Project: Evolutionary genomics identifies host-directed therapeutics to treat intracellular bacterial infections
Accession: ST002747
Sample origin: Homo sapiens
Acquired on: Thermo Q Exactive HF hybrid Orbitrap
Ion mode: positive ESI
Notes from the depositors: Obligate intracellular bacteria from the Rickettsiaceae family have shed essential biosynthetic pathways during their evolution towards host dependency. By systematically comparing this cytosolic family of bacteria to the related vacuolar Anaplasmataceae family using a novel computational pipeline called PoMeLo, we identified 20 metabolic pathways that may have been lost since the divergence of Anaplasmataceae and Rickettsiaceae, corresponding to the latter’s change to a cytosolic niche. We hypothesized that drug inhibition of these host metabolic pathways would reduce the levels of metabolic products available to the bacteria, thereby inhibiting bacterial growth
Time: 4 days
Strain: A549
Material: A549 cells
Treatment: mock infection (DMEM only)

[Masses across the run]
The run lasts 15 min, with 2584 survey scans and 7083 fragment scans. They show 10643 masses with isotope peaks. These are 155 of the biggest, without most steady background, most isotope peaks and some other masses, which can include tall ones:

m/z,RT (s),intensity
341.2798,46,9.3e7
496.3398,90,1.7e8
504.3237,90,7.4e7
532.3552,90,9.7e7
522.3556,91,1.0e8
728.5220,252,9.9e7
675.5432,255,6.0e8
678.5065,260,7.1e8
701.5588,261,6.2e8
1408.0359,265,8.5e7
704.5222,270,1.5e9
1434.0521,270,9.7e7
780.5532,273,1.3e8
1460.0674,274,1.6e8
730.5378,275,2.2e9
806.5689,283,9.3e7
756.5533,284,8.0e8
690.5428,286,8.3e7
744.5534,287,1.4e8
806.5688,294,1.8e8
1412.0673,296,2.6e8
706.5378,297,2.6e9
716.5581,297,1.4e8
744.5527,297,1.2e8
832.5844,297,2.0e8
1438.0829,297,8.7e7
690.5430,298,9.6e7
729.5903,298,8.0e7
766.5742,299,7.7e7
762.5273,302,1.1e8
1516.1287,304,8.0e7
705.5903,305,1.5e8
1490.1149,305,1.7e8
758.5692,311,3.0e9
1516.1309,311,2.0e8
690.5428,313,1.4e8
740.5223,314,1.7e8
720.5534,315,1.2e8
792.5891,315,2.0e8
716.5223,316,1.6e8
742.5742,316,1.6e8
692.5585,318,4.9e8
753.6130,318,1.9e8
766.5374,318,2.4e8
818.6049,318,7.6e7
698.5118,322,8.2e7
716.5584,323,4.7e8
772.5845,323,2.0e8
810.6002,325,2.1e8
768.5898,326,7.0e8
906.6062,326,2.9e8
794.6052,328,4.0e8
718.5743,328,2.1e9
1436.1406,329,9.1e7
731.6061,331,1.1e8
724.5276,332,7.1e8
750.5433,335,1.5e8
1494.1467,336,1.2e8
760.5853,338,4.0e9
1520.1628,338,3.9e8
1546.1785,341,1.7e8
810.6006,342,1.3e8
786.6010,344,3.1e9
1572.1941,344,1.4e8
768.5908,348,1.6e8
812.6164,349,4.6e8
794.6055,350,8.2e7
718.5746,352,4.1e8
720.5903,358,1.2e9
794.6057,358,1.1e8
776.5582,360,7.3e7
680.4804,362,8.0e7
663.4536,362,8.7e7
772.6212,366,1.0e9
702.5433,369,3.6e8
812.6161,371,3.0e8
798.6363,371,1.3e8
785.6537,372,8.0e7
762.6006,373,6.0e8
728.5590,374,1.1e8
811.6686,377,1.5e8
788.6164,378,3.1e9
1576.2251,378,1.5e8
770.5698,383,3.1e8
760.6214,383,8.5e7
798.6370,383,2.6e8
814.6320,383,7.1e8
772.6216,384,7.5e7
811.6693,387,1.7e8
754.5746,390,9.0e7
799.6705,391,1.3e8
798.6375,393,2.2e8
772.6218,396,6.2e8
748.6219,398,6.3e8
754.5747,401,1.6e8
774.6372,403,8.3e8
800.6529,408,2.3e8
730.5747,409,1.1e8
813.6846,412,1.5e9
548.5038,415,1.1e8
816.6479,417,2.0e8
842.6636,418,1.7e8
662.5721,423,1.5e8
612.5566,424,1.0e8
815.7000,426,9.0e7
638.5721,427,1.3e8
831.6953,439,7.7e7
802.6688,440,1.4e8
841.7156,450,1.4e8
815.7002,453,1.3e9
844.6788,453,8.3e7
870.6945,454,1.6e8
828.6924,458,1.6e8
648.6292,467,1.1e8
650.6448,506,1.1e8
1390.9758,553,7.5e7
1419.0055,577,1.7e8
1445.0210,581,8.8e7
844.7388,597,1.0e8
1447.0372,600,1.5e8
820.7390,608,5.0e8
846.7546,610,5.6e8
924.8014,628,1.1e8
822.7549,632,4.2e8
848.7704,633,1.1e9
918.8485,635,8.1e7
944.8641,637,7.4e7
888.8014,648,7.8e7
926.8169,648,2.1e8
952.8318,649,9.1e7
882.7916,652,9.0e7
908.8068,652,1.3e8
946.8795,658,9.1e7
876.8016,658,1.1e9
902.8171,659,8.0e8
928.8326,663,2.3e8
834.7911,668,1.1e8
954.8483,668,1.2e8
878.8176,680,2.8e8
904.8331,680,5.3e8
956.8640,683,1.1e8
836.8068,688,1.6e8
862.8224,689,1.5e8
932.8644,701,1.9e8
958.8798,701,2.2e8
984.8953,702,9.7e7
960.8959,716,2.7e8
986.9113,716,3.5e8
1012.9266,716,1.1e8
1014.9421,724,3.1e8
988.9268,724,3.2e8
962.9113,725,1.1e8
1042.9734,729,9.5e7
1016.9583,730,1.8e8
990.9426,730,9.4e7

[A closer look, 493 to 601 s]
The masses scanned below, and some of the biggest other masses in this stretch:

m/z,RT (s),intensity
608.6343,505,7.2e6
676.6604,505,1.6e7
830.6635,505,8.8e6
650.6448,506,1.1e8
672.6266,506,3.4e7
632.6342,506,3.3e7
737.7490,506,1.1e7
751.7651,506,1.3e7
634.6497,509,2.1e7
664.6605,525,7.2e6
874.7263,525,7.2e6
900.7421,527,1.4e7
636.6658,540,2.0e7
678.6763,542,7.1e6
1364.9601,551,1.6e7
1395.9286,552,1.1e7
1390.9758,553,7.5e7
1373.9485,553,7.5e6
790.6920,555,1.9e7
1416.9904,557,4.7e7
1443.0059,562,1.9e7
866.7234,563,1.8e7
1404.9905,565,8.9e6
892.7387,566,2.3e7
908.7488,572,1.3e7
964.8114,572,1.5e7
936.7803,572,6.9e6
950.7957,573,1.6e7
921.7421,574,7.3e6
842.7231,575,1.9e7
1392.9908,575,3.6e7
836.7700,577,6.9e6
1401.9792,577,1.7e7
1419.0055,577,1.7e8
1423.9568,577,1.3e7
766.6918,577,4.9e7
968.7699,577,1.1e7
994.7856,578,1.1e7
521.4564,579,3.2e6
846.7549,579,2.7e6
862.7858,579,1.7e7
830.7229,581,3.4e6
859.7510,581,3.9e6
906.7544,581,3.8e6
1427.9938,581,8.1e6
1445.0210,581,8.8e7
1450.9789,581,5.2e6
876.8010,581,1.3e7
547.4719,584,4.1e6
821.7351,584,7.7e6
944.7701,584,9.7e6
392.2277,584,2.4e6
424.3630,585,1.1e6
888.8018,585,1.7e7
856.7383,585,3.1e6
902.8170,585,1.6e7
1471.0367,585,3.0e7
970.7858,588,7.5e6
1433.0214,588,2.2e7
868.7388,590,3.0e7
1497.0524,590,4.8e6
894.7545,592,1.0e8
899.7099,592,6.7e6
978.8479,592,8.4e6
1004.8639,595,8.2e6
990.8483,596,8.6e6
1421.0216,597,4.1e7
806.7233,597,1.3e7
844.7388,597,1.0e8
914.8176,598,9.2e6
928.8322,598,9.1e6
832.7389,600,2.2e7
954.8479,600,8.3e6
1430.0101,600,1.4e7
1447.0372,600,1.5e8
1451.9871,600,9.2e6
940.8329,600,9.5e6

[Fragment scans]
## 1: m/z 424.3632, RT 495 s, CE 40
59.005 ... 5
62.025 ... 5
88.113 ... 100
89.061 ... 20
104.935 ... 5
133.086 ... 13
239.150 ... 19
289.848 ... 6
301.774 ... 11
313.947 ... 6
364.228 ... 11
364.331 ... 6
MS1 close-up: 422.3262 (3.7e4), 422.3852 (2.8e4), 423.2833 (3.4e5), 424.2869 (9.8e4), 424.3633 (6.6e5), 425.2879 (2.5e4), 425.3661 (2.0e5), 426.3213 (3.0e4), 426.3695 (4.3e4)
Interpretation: Best ion formula, uncertain: C22H50NO6+. Estimated probability 0.86.
Peak formulas, by exact mass: 239.150 = C10H23O6+

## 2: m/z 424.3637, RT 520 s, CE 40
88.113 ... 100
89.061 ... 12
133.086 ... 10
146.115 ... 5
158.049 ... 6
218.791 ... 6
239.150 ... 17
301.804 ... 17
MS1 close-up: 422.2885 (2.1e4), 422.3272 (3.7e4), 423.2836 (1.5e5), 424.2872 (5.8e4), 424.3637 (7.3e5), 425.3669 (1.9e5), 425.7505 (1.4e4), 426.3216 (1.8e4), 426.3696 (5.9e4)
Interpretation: Composition C22H50NO6+; not identified further. Estimated probability 0.94.
Peak formulas, by exact mass: 239.150 = C10H23O6+

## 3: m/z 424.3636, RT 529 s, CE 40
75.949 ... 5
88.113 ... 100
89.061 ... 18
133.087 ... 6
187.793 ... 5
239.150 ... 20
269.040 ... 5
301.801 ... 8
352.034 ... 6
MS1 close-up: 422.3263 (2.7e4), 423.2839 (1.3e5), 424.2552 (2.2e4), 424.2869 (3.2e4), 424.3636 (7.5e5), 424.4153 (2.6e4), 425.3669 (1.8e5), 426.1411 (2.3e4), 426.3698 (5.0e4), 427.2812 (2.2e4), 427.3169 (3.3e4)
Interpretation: Composition C22H50NO6+; not identified further. Estimated probability 0.94.
Peak formulas, by exact mass: 239.150 = C10H23O6+

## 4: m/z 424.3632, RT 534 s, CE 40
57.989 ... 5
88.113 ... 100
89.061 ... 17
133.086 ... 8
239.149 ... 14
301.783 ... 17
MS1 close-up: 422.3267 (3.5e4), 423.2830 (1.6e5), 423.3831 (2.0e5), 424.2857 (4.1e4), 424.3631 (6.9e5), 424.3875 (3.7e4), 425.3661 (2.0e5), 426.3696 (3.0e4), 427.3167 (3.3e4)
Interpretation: Best ion formula, uncertain: C22H50NO6+. Estimated probability 0.87. Likely class: Organooxygen compounds.

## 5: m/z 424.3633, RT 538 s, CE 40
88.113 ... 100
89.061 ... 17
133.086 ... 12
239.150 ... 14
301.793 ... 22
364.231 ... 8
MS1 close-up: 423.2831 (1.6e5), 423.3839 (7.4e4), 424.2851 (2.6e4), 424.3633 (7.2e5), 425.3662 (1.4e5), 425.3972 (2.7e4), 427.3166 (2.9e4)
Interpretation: Composition C22H50NO6+; not identified further. Estimated probability 0.94. Likely class: Organooxygen compounds.
Peak formulas, by exact mass: 239.150 = C10H23O6+

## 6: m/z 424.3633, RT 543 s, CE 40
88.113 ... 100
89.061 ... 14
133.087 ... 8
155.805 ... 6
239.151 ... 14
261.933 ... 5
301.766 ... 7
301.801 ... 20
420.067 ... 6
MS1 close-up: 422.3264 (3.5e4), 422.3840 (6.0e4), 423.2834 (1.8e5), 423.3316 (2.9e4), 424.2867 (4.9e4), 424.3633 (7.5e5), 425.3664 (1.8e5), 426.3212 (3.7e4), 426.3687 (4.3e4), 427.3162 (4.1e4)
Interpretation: Composition C22H50NO6+; not identified further. Estimated probability 0.94.
Peak formulas, by exact mass: 239.151 = C10H23O6+

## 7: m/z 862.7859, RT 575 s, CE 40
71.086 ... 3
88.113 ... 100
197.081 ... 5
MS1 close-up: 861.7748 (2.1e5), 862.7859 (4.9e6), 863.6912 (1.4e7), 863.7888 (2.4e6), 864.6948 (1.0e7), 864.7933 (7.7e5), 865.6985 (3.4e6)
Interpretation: Best ion formula, uncertain: C54H104NO6+. Estimated probability 0.84.
Peak formulas, by exact mass: 197.081 = C10H13O4+

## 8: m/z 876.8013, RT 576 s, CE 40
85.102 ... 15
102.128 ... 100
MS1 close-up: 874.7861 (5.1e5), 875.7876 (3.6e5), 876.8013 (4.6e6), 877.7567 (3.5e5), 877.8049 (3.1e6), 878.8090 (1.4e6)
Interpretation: Best ion formula, uncertain: C55H106NO6+. Estimated probability 0.85.
Peak formulas, by exact mass: 85.102 = C6H13+

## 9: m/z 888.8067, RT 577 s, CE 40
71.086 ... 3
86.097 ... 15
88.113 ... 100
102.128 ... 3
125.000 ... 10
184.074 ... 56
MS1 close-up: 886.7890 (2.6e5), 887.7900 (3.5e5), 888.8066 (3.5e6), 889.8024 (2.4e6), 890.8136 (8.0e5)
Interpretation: Fragments with one fitting formula: 88.113 C5H14N+, 86.097 C5H12N+.

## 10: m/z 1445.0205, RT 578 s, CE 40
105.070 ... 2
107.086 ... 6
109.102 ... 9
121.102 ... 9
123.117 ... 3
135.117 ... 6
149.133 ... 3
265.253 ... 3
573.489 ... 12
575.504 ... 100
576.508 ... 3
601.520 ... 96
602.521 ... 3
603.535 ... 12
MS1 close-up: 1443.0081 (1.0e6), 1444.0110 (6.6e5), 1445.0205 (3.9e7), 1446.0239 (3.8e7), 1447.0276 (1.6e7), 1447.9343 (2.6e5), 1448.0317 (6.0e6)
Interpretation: Composition C79H148NO17P2+; not identified further. Some main peaks are unassigned, so the spectrum may be mixed.

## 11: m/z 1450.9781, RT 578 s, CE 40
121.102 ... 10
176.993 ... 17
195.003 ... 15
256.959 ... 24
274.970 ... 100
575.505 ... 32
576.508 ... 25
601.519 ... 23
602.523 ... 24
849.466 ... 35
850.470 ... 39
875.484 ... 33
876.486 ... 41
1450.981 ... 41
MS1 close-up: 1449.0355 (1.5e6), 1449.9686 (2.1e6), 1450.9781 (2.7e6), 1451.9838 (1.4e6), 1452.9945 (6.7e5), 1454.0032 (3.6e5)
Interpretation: Fragments with one fitting formula: 121.102 C9H13+.

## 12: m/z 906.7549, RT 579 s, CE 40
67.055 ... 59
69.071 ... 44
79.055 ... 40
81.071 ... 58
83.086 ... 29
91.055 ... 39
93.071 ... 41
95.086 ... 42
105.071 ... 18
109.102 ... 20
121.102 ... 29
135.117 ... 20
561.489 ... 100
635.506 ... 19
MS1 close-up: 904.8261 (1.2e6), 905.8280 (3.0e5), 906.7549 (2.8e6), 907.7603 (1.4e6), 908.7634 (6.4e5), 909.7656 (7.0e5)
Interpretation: Composition C58H100NO6+; not identified further. Estimated probability 0.99.
Peak formulas, by exact mass: 67.055 = C5H7+; 69.071 = C5H9+; 79.055 = C6H7+; 81.071 = C6H9+; 83.086 = C6H11+; 91.055 = C7H7+; 93.071 = C7H9+; 95.086 = C7H11+; 105.071 = C8H9+; 109.102 = C8H13+; 121.102 = C9H13+; 135.117 = C10H15+; 635.506 = C42H67O4+

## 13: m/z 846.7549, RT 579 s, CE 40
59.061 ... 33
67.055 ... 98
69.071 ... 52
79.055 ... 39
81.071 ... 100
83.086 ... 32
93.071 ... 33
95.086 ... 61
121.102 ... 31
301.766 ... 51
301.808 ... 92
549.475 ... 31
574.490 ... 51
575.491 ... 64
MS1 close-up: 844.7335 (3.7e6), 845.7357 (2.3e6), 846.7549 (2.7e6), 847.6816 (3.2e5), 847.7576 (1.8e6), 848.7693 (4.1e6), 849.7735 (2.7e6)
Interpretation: Composition C53H100NO6+; not identified further. Estimated probability 0.94.
Peak formulas, by exact mass: 67.055 = C5H7+; 69.071 = C5H9+; 79.055 = C6H7+; 81.071 = C6H9+; 83.086 = C6H11+; 93.071 = C7H9+; 95.086 = C7H11+; 121.102 = C9H13+

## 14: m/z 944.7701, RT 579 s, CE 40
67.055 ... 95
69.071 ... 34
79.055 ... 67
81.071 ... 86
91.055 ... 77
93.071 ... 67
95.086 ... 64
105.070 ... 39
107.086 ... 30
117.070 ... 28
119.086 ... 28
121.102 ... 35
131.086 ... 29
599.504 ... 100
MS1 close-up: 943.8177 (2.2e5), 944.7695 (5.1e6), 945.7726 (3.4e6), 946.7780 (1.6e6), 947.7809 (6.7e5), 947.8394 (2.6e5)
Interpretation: Composition C61H102NO6+; not identified further. Estimated probability 1.00.
Peak formulas, by exact mass: 67.055 = C5H7+; 69.071 = C5H9+; 79.055 = C6H7+; 81.071 = C6H9+; 91.055 = C7H7+; 93.071 = C7H9+; 95.086 = C7H11+; 105.070 = C8H9+; 107.086 = C8H11+; 117.070 = C9H9+; 119.086 = C9H11+; 121.102 = C9H13+; 131.086 = C10H11+

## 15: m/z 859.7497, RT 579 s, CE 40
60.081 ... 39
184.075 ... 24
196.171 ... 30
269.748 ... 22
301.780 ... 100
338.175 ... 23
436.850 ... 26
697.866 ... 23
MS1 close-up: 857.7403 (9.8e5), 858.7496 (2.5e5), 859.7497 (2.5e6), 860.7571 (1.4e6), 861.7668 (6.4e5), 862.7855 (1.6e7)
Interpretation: Composition C53H99N2O6+; not identified further. This ion alone may not settle the call. Some main peaks are unassigned, so the spectrum may be mixed.

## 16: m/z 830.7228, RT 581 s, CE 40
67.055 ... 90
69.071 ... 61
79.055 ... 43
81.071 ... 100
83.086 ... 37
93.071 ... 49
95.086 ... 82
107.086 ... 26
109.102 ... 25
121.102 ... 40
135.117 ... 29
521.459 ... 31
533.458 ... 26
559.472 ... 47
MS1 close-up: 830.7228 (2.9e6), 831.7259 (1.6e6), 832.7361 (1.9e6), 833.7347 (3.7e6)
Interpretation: Level 3: TG 49:4 | C52H92O6 | [M+NH4]+. Sum composition; the individual chains are not resolved.
Peak formulas, by exact mass: 67.055 = C5H7+; 69.071 = C5H9+; 79.055 = C6H7+; 81.071 = C6H9+; 83.086 = C6H11+; 93.071 = C7H9+; 95.086 = C7H11+; 107.086 = C8H11+; 109.102 = C8H13+; 121.102 = C9H13+; 135.117 = C10H15+; 521.459 = C33H61O4+; 533.458 = C34H61O4+

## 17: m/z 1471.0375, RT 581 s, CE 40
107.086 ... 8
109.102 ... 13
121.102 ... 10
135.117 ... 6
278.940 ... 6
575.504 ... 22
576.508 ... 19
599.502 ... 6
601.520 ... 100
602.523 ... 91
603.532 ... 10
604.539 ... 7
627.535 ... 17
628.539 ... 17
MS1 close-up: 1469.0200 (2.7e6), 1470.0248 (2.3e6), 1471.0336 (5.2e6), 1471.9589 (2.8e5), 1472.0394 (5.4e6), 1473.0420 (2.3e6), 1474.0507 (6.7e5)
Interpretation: Composition C81H150NO17P2+; not identified further. A better scan would help confirm this. Some main peaks are unassigned, so the spectrum may be mixed.

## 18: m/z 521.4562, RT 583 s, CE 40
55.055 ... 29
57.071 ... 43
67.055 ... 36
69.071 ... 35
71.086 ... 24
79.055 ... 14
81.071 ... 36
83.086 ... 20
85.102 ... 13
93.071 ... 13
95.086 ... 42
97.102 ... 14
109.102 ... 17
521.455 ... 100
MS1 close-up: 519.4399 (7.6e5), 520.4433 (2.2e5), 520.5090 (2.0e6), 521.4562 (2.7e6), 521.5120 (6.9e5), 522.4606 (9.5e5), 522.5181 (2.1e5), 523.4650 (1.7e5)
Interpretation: Fragments with one fitting formula: 109.102 C8H13+, 97.102 C7H13+, 95.086 C7H11+, 93.071 C7H9+, 85.102 C6H13+, 83.086 C6H11+, 81.071 C6H9+, 79.055 C6H7+, 71.086 C5H11+, 69.071 C5H9+, 67.055 C5H7+.

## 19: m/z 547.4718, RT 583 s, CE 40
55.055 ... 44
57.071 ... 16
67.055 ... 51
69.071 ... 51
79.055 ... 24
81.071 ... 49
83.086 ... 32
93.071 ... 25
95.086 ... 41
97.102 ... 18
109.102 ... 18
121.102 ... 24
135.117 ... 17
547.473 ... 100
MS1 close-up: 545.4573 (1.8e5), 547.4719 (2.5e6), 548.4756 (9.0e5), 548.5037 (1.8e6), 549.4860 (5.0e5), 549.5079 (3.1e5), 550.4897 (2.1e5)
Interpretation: Composition C35H63O4+; not identified further. Estimated probability 0.99.
Peak formulas, by exact mass: 55.055 = C4H7+; 57.071 = C4H9+; 67.055 = C5H7+; 69.071 = C5H9+; 79.055 = C6H7+; 81.071 = C6H9+; 83.086 = C6H11+; 93.071 = C7H9+; 95.086 = C7H11+; 97.102 = C7H13+; 109.102 = C8H13+; 121.102 = C9H13+; 135.117 = C10H15+; 547.473 = precursor

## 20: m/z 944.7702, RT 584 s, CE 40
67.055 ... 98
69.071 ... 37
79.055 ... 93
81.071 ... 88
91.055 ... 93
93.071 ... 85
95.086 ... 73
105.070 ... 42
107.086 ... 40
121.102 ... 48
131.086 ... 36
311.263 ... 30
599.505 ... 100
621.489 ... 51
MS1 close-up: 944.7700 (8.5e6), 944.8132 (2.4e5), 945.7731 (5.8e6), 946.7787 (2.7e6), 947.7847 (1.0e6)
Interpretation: Composition C61H102NO6+; not identified further. Estimated probability 1.00.
Peak formulas, by exact mass: 67.055 = C5H7+; 69.071 = C5H9+; 79.055 = C6H7+; 81.071 = C6H9+; 91.055 = C7H7+; 93.071 = C7H9+; 95.086 = C7H11+; 105.070 = C8H9+; 107.086 = C8H11+; 121.102 = C9H13+; 131.086 = C10H11+; 311.263 = C22H33N+•

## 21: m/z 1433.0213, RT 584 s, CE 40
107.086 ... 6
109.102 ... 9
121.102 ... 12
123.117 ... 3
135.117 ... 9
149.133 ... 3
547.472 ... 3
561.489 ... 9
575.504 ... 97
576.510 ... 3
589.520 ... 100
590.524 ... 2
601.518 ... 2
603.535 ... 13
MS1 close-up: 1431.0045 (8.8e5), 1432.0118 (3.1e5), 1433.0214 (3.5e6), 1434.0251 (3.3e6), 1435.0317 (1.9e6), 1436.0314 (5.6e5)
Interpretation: Fragments with one fitting formula: 121.102 C9H13+, 109.102 C8H13+, 107.086 C8H11+.

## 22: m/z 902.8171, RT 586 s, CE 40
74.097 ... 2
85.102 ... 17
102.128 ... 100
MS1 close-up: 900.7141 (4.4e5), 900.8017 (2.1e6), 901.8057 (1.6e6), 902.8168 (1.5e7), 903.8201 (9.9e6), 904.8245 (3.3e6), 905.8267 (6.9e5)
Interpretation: Composition C57H108NO6+; not identified further. Estimated probability 0.98. Likely class: Glycerolipids.
Peak formulas, by exact mass: 85.102 = C6H13+

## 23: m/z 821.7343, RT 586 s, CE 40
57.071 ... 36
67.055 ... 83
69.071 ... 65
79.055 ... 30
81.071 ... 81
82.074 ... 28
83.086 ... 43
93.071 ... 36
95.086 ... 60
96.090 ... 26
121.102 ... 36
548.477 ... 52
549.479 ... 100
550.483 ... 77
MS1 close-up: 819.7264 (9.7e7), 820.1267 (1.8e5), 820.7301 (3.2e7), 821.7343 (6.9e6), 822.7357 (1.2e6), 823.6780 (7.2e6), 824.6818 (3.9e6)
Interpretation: Composition C50H97N2O6+; not identified further. This ion alone may not settle the call. Estimated probability 0.96.
Peak formulas, by exact mass: 57.071 = C4H9+; 67.055 = C5H7+; 69.071 = C5H9+; 79.055 = C6H7+; 81.071 = C6H9+; 83.086 = C6H11+; 93.071 = C7H9+; 95.086 = C7H11+; 121.102 = C9H13+; 549.479 = C34H63NO4+•

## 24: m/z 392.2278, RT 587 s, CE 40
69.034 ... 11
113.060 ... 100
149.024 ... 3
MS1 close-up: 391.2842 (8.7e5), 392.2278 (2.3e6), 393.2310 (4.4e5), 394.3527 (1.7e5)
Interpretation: Tentatively C=C(C)C(=O)OCCOCCOCCOCCOCCOC(=O)C(=C)C (C18H30O8, [M+NH4]+). Estimated probability 0.67.
Candidates for C18H30O8 [M+NH4]+, with the chance of each: C=C(C)C(=O)OCCOCCOCCOCCOCCOC(=O)C(=C)C: 0.67; something else: 0.33
Peak formulas, by exact mass: 69.034 = C4H5O+; 113.060 = C6H9O2+

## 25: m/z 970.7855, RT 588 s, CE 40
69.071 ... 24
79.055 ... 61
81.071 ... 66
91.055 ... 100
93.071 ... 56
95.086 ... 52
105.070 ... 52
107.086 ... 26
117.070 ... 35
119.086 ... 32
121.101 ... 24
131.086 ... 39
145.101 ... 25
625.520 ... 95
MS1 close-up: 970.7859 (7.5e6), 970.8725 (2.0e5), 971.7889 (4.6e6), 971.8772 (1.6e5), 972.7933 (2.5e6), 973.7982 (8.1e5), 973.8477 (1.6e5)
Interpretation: Composition C63H104NO6+; not identified further. Estimated probability 1.00.
Peak formulas, by exact mass: 69.071 = C5H9+; 79.055 = C6H7+; 81.071 = C6H9+; 91.055 = C7H7+; 93.071 = C7H9+; 95.086 = C7H11+; 105.070 = C8H9+; 107.086 = C8H11+; 117.070 = C9H9+; 119.086 = C9H11+; 121.101 = C9H13+; 131.086 = C10H11+; 145.101 = C11H13+

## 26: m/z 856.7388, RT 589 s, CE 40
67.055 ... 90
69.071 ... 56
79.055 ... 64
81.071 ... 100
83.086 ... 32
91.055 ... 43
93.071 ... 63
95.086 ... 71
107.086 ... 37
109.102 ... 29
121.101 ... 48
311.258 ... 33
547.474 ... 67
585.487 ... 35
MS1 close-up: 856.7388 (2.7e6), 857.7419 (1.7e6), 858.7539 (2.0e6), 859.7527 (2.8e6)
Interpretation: Best ion formula, uncertain: C54H98NO6+.
Peak formulas, by exact mass: 67.055 = C5H7+; 69.071 = C5H9+; 79.055 = C6H7+; 81.071 = C6H9+; 83.086 = C6H11+; 91.055 = C7H7+; 93.071 = C7H9+; 95.086 = C7H11+; 107.086 = C8H11+; 109.102 = C8H13+; 121.101 = C9H13+; 547.474 = C35H63O4+

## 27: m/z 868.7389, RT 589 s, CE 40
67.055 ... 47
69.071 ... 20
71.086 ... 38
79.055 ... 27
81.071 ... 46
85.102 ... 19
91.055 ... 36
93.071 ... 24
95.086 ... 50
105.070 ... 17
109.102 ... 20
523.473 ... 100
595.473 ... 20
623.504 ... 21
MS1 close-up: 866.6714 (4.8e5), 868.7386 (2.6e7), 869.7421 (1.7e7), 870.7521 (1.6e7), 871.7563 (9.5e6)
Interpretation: Lipid: TG 52:6 (C55H94O6, [M+NH4]+). Only the total of carbons and double bonds is known.
Peak formulas, by exact mass: 67.055 = C5H7+; 69.071 = C5H9+; 71.086 = C5H11+; 79.055 = C6H7+; 81.071 = C6H9+; 85.102 = C6H13+; 91.055 = C7H7+; 93.071 = C7H9+; 95.086 = C7H11+; 105.070 = C8H9+; 109.102 = C8H13+

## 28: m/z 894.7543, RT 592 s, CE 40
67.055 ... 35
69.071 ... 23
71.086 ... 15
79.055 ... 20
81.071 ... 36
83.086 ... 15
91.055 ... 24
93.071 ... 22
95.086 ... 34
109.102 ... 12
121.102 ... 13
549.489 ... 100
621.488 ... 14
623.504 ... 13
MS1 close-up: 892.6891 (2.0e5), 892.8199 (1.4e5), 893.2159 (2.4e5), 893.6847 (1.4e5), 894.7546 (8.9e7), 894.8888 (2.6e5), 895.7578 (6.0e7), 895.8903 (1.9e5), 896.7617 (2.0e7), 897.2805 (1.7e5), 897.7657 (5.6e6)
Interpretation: [M+NH4]+ of TG 54:7, C57H96O6 (rule-based lipid annotation).
Peak formulas, by exact mass: 67.055 = C5H7+; 69.071 = C5H9+; 71.086 = C5H11+; 79.055 = C6H7+; 81.071 = C6H9+; 83.086 = C6H11+; 91.055 = C7H7+; 93.071 = C7H9+; 95.086 = C7H11+; 109.102 = C8H13+; 121.102 = C9H13+

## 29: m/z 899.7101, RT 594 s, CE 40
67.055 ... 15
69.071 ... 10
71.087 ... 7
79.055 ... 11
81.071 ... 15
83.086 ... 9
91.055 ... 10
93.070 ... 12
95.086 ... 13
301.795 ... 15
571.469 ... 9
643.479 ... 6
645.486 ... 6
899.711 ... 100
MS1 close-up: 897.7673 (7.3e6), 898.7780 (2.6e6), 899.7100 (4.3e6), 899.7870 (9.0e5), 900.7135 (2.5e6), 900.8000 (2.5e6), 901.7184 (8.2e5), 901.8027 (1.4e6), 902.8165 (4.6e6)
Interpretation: Appears at about the same time as scan 28, and together they fit one molecule, C57H96O6, as [M+NH4]+ there and [M+Na]+ here. The ion is then C57H96NaO6+.
Peak formulas, by exact mass: 67.055 = C5H7+; 69.071 = C5H9+; 71.087 = C5H11+; 79.055 = C6H7+; 81.071 = C6H9+; 83.086 = C6H11+; 91.055 = C7H7+; 93.070 = C7H9+; 95.086 = C7H11+; 899.711 = precursor

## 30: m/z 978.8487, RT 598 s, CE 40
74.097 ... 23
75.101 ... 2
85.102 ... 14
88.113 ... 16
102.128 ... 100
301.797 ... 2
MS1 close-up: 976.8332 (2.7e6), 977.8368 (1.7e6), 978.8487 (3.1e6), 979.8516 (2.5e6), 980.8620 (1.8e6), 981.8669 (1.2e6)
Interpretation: Best ion formula, uncertain: C63H112NO6+. Estimated probability 0.64.
Peak formulas, by exact mass: 85.102 = C6H13+

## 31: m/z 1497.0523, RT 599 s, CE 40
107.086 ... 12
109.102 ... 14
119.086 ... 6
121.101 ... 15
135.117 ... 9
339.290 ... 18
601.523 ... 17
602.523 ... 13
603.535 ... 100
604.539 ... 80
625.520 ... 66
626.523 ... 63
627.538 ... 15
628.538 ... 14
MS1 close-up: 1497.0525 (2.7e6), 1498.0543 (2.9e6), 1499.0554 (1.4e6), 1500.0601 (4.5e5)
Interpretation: Composition C83H152NO17P2+; not identified further. Some main peaks are unassigned, so the spectrum may be mixed.

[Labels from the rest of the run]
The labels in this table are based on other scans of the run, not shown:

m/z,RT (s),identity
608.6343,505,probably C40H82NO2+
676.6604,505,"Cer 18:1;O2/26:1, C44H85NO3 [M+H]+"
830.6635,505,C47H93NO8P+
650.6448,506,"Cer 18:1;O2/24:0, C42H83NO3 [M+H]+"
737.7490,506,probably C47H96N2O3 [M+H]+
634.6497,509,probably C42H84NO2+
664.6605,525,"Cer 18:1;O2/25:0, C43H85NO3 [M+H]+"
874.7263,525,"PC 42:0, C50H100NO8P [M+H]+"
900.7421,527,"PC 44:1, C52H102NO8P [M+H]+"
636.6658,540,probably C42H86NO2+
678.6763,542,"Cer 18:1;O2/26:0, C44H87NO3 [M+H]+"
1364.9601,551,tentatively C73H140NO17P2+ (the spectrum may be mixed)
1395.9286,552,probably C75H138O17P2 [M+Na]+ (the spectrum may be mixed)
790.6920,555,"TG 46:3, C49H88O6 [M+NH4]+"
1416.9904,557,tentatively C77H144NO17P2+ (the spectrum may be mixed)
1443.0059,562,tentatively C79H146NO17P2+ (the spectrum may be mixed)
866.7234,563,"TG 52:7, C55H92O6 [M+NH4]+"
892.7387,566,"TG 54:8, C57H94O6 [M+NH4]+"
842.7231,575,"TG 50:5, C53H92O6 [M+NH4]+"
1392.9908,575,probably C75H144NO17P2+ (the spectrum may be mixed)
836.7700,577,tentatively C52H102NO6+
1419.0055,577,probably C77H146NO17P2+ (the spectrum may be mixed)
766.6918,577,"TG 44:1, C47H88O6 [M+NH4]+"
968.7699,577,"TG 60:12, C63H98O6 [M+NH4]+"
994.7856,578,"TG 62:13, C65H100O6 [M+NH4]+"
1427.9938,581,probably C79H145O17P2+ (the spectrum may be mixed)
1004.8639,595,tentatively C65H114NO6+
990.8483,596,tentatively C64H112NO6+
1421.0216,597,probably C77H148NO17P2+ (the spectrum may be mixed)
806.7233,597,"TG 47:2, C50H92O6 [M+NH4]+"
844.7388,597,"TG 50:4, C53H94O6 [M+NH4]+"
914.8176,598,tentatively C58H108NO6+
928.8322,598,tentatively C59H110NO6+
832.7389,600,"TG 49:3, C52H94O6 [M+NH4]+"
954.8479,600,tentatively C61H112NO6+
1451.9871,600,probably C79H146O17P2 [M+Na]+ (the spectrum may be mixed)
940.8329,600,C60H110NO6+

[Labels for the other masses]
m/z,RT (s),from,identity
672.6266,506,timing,probably [M+Na]+ of the molecule that gives 650.6448 (Cer 18:1;O2/24:0)
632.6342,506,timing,probably [M+H-H2O]+ of the molecule that gives 650.6448 (Cer 18:1;O2/24:0)
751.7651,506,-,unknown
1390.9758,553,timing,probably [M+NH4]+ of the molecule that gives 1395.9286 (C75H138O17P2)
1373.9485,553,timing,probably [M+H]+ of the molecule that gives 1395.9286 (C75H138O17P2)
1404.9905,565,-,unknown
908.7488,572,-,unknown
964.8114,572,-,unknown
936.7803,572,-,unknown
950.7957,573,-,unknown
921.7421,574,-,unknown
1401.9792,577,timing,probably [M+H]+ of the molecule that gives 1419.0055 (C77H142O17P2)
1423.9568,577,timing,probably [M+Na]+ of the molecule that gives 1419.0055 (C77H142O17P2)
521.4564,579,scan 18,unknown
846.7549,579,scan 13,C53H100NO6+
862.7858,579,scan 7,tentatively C54H104NO6+
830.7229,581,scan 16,"TG 49:4, C52H92O6 [M+NH4]+"
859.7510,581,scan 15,probably C53H99N2O6+ (the spectrum may be mixed)
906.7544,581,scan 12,C58H100NO6+
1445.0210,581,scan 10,probably C79H148NO17P2+ (the spectrum may be mixed)
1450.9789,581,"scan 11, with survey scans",probably an isotope peak of 1449.9719
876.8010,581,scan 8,tentatively C55H106NO6+
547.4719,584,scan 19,C35H63O4+
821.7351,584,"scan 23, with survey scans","probably an isotope peak of 818.7232, and not the ion that its scan alone suggests"
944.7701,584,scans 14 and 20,C61H102NO6+
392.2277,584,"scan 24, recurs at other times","tentatively C=C(C)C(=O)OCCOCCOCCOCCOCCOC(=O)C(=C)C, C18H30O8 [M+NH4]+, usually a lab contaminant (perhaps background, or a peak's tail)"
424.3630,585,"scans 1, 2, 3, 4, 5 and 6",tentatively C22H50NO6+
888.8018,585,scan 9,unknown
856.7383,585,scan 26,tentatively C54H98NO6+
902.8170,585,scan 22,C57H108NO6+
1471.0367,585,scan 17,probably C81H150NO17P2+ (the spectrum may be mixed)
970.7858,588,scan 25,C63H104NO6+
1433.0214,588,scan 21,unknown
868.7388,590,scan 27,"TG 52:6, C55H94O6 [M+NH4]+"
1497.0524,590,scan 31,probably C83H152NO17P2+ (the spectrum may be mixed)
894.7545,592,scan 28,"TG 54:7, C57H96O6 [M+NH4]+"
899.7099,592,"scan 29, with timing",probably [M+Na]+ of the molecule that gives 894.7545 (TG 54:7)
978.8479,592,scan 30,tentatively C63H112NO6+
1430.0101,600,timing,probably [M+H]+ of the molecule that gives 1451.9871 (C79H146O17P2)
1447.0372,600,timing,probably [M+NH4]+ of the molecule that gives 1451.9871 (C79H146O17P2)

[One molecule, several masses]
- At 506 s, 3 masses probably come from one molecule, Cer 18:1;O2/24:0 (C42H83NO3): 650.6448 [M+H]+, 672.6266 [M+Na]+ and 632.6342 [M+H-H2O]+.
- At 552 s, 3 masses probably come from one molecule, C75H138O17P2: 1395.9286 [M+Na]+, 1373.9485 [M+H]+ and 1390.9758 [M+NH4]+.
- At 577 s, 3 masses probably come from one molecule, C77H142O17P2: 1419.0055 [M+NH4]+, 1401.9792 [M+H]+ and 1423.9568 [M+Na]+.
- At 592 s, 2 masses probably come from one molecule, TG 54:7 (C57H96O6): 894.7545 [M+NH4]+ and 899.7099 [M+Na]+.
- At 600 s, 3 masses probably come from one molecule, C79H146O17P2: 1451.9871 [M+Na]+, 1430.0101 [M+H]+ and 1447.0372 [M+NH4]+.